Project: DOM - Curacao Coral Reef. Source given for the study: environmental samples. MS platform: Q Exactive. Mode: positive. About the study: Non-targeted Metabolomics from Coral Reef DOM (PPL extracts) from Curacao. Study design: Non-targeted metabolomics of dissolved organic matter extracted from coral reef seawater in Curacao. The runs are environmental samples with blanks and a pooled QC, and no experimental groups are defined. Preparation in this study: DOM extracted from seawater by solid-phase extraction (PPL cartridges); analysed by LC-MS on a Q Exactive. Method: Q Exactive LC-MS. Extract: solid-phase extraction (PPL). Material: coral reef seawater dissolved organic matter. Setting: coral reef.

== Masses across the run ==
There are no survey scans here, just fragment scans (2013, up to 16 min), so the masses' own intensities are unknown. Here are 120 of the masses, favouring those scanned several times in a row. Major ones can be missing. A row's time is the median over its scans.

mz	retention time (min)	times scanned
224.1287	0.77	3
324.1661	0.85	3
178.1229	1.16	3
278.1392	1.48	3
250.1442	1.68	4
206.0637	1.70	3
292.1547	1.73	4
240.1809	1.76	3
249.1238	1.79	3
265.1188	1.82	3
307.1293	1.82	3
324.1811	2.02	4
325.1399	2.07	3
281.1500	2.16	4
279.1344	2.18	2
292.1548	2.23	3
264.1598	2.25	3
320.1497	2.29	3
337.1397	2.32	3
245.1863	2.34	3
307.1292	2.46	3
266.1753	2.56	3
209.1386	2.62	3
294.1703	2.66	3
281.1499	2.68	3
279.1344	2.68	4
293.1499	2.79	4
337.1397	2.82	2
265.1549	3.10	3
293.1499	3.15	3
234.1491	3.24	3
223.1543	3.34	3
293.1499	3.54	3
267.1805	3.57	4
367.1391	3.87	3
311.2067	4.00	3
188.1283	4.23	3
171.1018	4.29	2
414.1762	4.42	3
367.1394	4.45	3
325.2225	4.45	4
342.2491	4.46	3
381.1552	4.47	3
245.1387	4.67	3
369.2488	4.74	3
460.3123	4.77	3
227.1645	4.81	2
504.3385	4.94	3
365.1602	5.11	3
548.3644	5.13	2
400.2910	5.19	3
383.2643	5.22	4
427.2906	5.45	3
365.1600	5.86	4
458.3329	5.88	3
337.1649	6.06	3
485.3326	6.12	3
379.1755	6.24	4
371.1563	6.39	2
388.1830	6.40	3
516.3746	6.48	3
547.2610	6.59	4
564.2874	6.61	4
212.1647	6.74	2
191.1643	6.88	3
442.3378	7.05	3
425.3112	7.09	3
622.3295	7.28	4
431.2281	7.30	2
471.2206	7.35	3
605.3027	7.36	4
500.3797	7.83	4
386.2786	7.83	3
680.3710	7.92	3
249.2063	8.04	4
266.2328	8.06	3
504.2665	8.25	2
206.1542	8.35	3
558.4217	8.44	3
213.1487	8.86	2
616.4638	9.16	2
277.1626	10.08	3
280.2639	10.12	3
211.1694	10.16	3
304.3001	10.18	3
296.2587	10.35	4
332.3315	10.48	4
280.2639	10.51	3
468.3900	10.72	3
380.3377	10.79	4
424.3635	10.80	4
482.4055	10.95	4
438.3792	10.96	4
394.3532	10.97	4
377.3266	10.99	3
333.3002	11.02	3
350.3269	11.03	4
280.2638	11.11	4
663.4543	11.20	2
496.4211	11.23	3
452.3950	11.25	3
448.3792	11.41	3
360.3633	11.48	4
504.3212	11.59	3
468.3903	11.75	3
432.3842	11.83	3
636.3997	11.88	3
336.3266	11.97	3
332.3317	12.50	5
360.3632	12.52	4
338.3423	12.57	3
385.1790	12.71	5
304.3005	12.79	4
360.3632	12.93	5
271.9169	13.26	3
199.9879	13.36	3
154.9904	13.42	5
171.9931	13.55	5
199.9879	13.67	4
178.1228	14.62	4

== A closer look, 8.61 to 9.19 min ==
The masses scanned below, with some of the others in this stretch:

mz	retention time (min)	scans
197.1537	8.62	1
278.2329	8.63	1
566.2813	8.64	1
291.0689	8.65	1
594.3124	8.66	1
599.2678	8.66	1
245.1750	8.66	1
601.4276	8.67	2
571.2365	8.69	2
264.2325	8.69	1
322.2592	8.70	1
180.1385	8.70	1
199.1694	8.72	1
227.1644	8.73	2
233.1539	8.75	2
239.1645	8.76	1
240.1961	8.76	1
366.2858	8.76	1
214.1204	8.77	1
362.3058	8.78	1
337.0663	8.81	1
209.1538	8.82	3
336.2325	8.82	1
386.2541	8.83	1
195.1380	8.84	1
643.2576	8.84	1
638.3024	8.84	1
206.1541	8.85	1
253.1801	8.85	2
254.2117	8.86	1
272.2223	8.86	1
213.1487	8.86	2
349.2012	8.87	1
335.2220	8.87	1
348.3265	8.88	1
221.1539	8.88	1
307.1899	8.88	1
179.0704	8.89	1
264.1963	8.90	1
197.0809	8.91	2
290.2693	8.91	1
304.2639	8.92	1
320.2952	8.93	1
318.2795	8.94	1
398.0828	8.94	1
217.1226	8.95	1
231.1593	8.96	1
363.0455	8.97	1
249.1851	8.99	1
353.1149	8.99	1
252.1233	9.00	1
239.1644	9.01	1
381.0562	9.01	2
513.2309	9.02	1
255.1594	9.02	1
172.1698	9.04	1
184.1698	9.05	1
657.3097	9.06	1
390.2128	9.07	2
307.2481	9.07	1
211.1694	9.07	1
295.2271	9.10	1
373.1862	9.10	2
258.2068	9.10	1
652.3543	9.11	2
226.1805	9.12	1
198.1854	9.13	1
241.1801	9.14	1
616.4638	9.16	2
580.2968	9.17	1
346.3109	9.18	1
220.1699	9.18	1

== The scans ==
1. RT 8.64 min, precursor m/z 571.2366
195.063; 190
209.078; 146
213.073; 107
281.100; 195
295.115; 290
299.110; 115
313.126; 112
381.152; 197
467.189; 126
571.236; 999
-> Ion C25H40NaO13+, likely [M+Na]+ of C25H40O13; structure open. Class: Carboxylic acids and derivatives.
Chance of each structure for C25H40O13 [M+Na]+:
  8% COC(=O)CC(C)OC(=O)CC(C)OC(=O)CC(C)OC(=O)CC(C)OC(=O)CC(C)OC(=O)CC(C)O (in silico)
  5% CCC(O)C(=O)OC(CC)C(=O)OC(CC)C(=O)OC(CC)C(=O)OC(CC)C(=O)OC(CC)C(=O)OC
  87% other

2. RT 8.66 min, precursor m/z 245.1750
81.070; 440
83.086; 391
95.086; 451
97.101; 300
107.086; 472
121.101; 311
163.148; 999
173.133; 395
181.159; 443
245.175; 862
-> Level 3: C13H24O4 | [M+H]+ | Brassylic acid or isomer | O=C(O)CCCCCCCCCCCC(=O)O The spectrum does not place double bonds or branches. Belongs to Lipids and lipid-like molecules > Fatty Acyls.

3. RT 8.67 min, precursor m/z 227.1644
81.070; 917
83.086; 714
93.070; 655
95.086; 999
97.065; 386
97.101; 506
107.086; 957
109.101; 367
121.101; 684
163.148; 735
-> Elutes with scan 2, and together they fit one molecule, C13H24O4, as [M+H]+ there and [M+H-H2O]+ here. That would make the ion C13H23O3+.

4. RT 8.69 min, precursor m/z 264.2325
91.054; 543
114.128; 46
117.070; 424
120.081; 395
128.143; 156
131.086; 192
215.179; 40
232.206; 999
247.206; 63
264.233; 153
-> Ion C17H30NO+, likely [M+H]+ of C17H29NO; structure open. Class: Benzene and substituted derivatives.

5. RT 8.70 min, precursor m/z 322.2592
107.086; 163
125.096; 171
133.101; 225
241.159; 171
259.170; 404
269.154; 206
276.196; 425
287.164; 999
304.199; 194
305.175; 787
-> Tentative composition C16H36NO5+. A better scan would help confirm this.

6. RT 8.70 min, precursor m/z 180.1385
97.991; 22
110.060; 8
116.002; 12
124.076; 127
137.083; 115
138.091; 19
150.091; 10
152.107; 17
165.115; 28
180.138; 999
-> Ion formula C11H18NO+; adduct and structure open.

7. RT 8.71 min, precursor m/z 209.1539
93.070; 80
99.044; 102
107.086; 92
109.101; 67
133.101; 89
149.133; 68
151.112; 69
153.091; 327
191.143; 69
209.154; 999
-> Ion formula C13H21O2+; adduct and structure open.

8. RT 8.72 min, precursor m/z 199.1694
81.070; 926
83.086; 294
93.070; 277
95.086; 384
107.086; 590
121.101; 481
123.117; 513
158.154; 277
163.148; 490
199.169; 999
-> Losses from the precursor: 2 H2O to 163.148. Ion C12H23O2+, likely [M+H]+ of C12H22O2; structure open.

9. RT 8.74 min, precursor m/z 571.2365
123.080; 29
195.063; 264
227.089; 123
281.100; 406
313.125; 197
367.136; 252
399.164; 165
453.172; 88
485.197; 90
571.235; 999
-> Ion C25H40NaO13+, likely [M+Na]+ of C25H40O13; structure open. Class: Carboxylic acids and derivatives.

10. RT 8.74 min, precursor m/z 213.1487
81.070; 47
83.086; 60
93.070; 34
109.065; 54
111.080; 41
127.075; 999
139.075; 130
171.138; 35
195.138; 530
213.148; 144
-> Ion formula C12H21O3+; adduct and structure open.

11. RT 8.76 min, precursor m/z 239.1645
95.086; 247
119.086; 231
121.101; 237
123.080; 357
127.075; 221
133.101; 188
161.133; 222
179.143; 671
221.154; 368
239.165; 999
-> Ion formula C14H23O3+; adduct and structure open.

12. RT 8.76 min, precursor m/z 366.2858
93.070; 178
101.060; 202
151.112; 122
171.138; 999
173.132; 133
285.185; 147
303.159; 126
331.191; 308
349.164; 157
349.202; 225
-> Fragments with one fitting formula: 173.132 C13H17+, 151.112 C10H15O+, 101.060 C5H9O2+, 93.070 C7H9+.

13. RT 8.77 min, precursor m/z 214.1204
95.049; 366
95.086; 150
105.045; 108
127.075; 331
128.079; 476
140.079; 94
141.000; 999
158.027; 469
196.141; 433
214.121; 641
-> Fragments with one fitting formula: 127.075 C7H11O2+, 95.086 C7H11+, 95.049 C6H7O+.

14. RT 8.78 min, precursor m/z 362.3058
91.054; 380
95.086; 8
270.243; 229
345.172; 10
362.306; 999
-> Ion formula C23H40NO2+; adduct and structure open. Class: Benzene and substituted derivatives.

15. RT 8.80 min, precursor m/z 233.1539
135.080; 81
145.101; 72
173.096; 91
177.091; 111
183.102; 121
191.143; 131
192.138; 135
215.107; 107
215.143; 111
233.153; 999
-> Losses from the precursor: H2O to 215.143, C2H2O to 191.143, C4H8 to 177.091. Ion formula C15H21O2+; adduct and structure open.

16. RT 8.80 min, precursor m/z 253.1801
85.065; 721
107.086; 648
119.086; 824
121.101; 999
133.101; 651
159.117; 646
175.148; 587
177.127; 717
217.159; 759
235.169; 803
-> Ion C15H25O3+, likely [M+H]+ of C15H24O3; structure open.

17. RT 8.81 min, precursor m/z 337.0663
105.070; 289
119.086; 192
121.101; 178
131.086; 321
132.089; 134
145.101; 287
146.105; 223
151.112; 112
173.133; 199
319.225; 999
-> Fragments with one fitting formula: 151.112 C10H15O+, 131.086 C10H11+, 121.101 C9H13+, 119.086 C9H11+, 105.070 C8H9+.

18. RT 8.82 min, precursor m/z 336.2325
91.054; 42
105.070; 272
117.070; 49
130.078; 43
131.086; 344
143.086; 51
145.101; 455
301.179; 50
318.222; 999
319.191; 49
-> Ion C23H30NO+, likely [M+H]+ of C23H29NO; structure open.

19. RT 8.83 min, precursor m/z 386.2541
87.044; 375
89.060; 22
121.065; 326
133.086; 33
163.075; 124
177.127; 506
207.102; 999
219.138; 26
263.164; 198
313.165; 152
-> [M+NH4]+ of C20H32O6, probably Cc1cc(CCC(=O)OCCOCCOCCO)cc(C(C)(C)C)c1O. Class: Benzene and substituted derivatives.
Chance of each structure for C20H32O6 [M+NH4]+:
  80% Cc1cc(CCC(=O)OCCOCCOCCO)cc(C(C)(C)C)c1O
  20% other

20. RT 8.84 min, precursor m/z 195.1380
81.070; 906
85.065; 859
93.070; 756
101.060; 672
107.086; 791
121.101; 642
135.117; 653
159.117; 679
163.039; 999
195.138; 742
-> Losses from the precursor: 2 H2O to 159.117, C2H4O2 to 135.117. Ion formula C12H19O2+; adduct and structure open.

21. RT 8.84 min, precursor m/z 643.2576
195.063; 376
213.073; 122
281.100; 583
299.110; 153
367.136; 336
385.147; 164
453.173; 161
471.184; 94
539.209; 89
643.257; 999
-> [M+Na]+ of C28H44O15, probably CC(O)CC(=O)OC(C)CC(=O)OC(C)CC(=O)OC(C)CC(=O)OC(C)CC(=O)OC(C)CC(=O)OC(C)CC(=O)O. Class: Carboxylic acids and derivatives.
Chance of each structure for C28H44O15 [M+Na]+:
  80% CC(O)CC(=O)OC(C)CC(=O)OC(C)CC(=O)OC(C)CC(=O)OC(C)CC(=O)OC(C)CC(=O)OC(C)CC(=O)O
  20% other

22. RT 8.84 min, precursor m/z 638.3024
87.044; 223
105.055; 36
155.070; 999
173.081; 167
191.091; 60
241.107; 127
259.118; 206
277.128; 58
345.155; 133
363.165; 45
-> Comes out with scan 21, and together they fit one molecule, C28H44O15, as [M+Na]+ there and [M+NH4]+ here. [M+NH4]+ of C28H44O15, probably CC(O)CC(=O)OC(C)CC(=O)OC(C)CC(=O)OC(C)CC(=O)OC(C)CC(=O)OC(C)CC(=O)OC(C)CC(=O)O. Class: Carboxylic acids and derivatives.
Chance of each structure for C28H44O15 [M+NH4]+:
  75% CC(O)CC(=O)OC(C)CC(=O)OC(C)CC(=O)OC(C)CC(=O)OC(C)CC(=O)OC(C)CC(=O)OC(C)CC(=O)O
  25% other

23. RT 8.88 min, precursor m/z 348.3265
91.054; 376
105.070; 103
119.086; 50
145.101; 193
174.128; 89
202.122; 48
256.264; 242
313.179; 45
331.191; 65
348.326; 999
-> Ion C23H42NO+, likely [M]+ of C23H42NO; structure open.
Chance of each structure for C23H42NO [M]+:
  22% C[N+](C)(CCCCCCCCCCCCCCO)Cc1ccccc1 (in silico)
  78% other

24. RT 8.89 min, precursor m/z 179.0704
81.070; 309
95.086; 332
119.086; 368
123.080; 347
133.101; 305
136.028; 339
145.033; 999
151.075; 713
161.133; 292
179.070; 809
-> Losses from the precursor: CO to 151.075. Ion formula C10H11O3+; adduct and structure open.

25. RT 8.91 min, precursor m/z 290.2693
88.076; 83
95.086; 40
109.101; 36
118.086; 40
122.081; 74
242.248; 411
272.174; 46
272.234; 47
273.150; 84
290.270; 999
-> Tentative composition C16H36NO3+.

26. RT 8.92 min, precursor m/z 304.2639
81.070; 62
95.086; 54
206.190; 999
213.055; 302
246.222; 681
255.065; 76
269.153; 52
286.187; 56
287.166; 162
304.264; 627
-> Ion formula C20H34NO+; adduct and structure open.

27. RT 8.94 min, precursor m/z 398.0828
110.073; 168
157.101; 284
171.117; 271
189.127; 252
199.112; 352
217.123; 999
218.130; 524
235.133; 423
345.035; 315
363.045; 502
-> Losses from the precursor: H2O + NH3 to 363.045. Fragments with one fitting formula: 171.117 C13H15+, 157.101 C12H13+. Tentative formulas, best first: C17H21NO6PS+, score 0.39; C18H21ClNO5S+, score 0.18.

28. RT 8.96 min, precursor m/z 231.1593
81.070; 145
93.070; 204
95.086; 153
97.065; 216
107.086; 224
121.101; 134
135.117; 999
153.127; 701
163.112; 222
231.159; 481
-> Tentatively 11-methoxy-11-oxoundecanoic acid, COC(=O)CCCCCCCCCC(=O)O or a related isomer (C12H22O4, [M+H]+).
Chance of each structure for C12H22O4 [M+H]+:
  22% 11-methoxy-11-oxoundecanoic acid, COC(=O)CCCCCCCCCC(=O)O
  13% Dodecanedioic acid, O=C(O)CCCCCCCCCCC(=O)O
  65% other

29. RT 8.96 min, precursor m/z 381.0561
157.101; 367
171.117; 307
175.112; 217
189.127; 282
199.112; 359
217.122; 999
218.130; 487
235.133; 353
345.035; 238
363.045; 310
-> Losses from the precursor: H2O to 363.045, 2 H2O to 345.035. Fragments with one fitting formula: 171.117 C13H15+, 157.101 C12H13+. Tentative formulas, best first: C15H18BrN4O3+, score 0.18; C18H18ClO5S+, score 0.16.

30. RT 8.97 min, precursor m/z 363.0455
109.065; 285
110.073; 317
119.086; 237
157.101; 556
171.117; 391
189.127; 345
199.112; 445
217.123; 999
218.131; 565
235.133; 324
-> Fragments with one fitting formula: 157.101 C12H13+, 119.086 C9H11+, 109.065 C7H9O+.

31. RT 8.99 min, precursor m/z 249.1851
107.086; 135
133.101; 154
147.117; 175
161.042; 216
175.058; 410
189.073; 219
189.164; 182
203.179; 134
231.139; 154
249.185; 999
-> Losses from the precursor: CH2O2 to 203.179, C2H4O2 to 189.164. Ion formula C16H25O2+; adduct and structure open.

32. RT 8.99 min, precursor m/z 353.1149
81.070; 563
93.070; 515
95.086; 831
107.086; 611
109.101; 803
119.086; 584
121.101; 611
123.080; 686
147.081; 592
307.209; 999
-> Likely calcium adduct ion: CaC15H23NO6+. A better scan would help confirm this.

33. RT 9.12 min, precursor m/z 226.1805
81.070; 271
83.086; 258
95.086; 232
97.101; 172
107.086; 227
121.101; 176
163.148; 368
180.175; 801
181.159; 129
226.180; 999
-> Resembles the [M+H-H2O]+ spectrum of Brassylic acid (O=C(O)CCCCCCCCCCCC(=O)O, m/z 227.1642); the precursor differs by +HN -O. Ion formula C13H24NO2+. Likely change: O replaced by NH (such as acid to amide). The scaffold is a hypothesis.

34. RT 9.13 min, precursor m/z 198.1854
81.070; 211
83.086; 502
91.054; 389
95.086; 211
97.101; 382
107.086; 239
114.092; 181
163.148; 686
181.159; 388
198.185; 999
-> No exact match. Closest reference: 3-hydroxylauric acid, CCCCCCCCCC(O)CC(=O)O ([M+H-H2O]+ 199.1693), shifted by -0.9840 (+HN -O). Ion formula C12H24NO+. Reads as O replaced by NH (such as acid to amide). The formula is firmer than the structure.

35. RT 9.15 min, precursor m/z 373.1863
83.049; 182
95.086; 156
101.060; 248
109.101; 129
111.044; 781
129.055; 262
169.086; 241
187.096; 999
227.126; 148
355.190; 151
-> Ion formula C18H29O8+; adduct and structure open.

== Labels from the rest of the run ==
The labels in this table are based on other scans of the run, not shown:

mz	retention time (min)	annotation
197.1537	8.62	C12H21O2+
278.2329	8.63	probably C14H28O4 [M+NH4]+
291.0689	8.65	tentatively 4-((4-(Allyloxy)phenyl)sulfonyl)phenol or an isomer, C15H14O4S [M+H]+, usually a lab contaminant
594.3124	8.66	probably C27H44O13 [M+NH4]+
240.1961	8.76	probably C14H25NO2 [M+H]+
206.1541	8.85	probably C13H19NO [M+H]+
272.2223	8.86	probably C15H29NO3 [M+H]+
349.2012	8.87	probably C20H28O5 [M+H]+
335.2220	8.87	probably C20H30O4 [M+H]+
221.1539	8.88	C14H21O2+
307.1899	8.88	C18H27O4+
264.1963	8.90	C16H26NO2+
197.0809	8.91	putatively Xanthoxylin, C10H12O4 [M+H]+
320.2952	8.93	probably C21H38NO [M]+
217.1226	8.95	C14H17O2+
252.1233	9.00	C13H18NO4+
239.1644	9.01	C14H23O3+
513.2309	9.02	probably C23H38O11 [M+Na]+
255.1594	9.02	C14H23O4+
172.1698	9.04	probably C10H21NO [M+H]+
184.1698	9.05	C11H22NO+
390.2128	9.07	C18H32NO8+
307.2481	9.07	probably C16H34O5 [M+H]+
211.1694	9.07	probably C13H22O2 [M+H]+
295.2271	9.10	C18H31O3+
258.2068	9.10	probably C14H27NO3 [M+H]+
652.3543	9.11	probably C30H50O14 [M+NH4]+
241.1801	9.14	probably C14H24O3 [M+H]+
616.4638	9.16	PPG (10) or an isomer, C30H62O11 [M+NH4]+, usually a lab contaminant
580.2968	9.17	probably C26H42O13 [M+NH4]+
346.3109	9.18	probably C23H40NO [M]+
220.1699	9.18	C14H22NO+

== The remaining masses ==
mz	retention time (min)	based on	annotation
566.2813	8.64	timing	probably [M+NH4]+ of the molecule that gives 571.2365 (C25H40O13)
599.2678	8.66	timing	probably [M+Na]+ of the molecule that gives 594.3124 (C27H44O13)
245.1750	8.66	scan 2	tentatively Brassylic acid or an isomer, C13H24O4 [M+H]+, usually a lab contaminant
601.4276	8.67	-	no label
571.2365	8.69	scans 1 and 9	probably C25H40O13 [M+Na]+
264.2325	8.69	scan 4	probably C17H29NO [M+H]+
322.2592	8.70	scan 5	tentatively C16H36NO5+
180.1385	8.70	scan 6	C11H18NO+
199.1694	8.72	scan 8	probably C12H22O2 [M+H]+
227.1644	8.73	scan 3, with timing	probably [M+H-H2O]+ of the molecule that gives 245.1750 (tentatively Brassylic acid or an isomer), usually a lab contaminant
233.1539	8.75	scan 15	C15H21O2+
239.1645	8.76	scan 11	C14H23O3+
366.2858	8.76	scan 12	no label
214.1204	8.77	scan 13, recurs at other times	no label (perhaps background, or a peak's tail)
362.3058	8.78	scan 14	C23H40NO2+
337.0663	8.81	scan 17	no label
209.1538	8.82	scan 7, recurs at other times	C13H21O2+ (perhaps background, or a peak's tail)
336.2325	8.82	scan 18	probably C23H29NO [M+H]+
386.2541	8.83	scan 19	likely Cc1cc(CCC(=O)OCCOCCOCCO)cc(C(C)(C)C)c1O, C20H32O6 [M+NH4]+, usually a lab contaminant
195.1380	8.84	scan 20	C12H19O2+
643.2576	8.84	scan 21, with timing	probably [M+Na]+ of the molecule that gives 638.3024 (C28H44O15), usually a lab contaminant
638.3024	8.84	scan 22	likely CC(O)CC(=O)OC(C)CC(=O)OC(C)CC(=O)OC(C)CC(=O)OC(C)CC(=O)OC(C)CC(=O)OC(C)CC(=O)O, C28H44O15 [M+NH4]+, usually a lab contaminant
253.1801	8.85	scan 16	probably C15H24O3 [M+H]+
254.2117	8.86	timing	probably [M+H-H2O]+ of the molecule that gives 272.2223 (C15H29NO3)
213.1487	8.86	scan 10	C12H21O3+
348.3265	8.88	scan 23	probably C23H42NO [M]+
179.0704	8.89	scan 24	C10H11O3+
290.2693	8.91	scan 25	tentatively C16H36NO3+
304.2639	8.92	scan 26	C20H34NO+
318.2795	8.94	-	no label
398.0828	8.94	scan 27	no label
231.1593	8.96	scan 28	tentatively 11-methoxy-11-oxoundecanoic acid or an isomer, C12H22O4 [M+H]+
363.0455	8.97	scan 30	no label
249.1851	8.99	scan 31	C16H25O2+
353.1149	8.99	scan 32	probably a calcium adduct ion
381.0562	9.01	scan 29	no label
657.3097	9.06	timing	probably [M+Na]+ of the molecule that gives 652.3543 (C30H50O14)
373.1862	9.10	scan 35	C18H29O8+
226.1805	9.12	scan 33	C13H24NO2+
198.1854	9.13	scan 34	C12H24NO+

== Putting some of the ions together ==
- At 8.66 min, 2 masses probably come from one molecule, C27H44O13: 594.3124 [M+NH4]+ and 599.2678 [M+Na]+.
- At 8.66 min, 2 masses probably come from one molecule, tentatively Brassylic acid or an isomer (C13H24O4), usually a lab contaminant: 245.1750 [M+H]+ and 227.1644 [M+H-H2O]+.
- At 8.69 min, 2 masses probably come from one molecule, C25H40O13: 571.2365 [M+Na]+ and 566.2813 [M+NH4]+.
- At 8.84 min, 2 masses probably come from one molecule, likely CC(O)CC(=O)OC(C)CC(=O)OC(C)CC(=O)OC(C)CC(=O)OC(C)CC(=O)OC(C)CC(=O)OC(C)CC(=O)O (C28H44O15), usually a lab contaminant: 638.3024 [M+NH4]+ and 643.2576 [M+Na]+.
- At 8.86 min, 2 masses probably come from one molecule, C15H29NO3: 272.2223 [M+H]+ and 254.2117 [M+H-H2O]+.
- At 9.11 min, 2 masses probably come from one molecule, C30H50O14: 652.3543 [M+NH4]+ and 657.3097 [M+Na]+.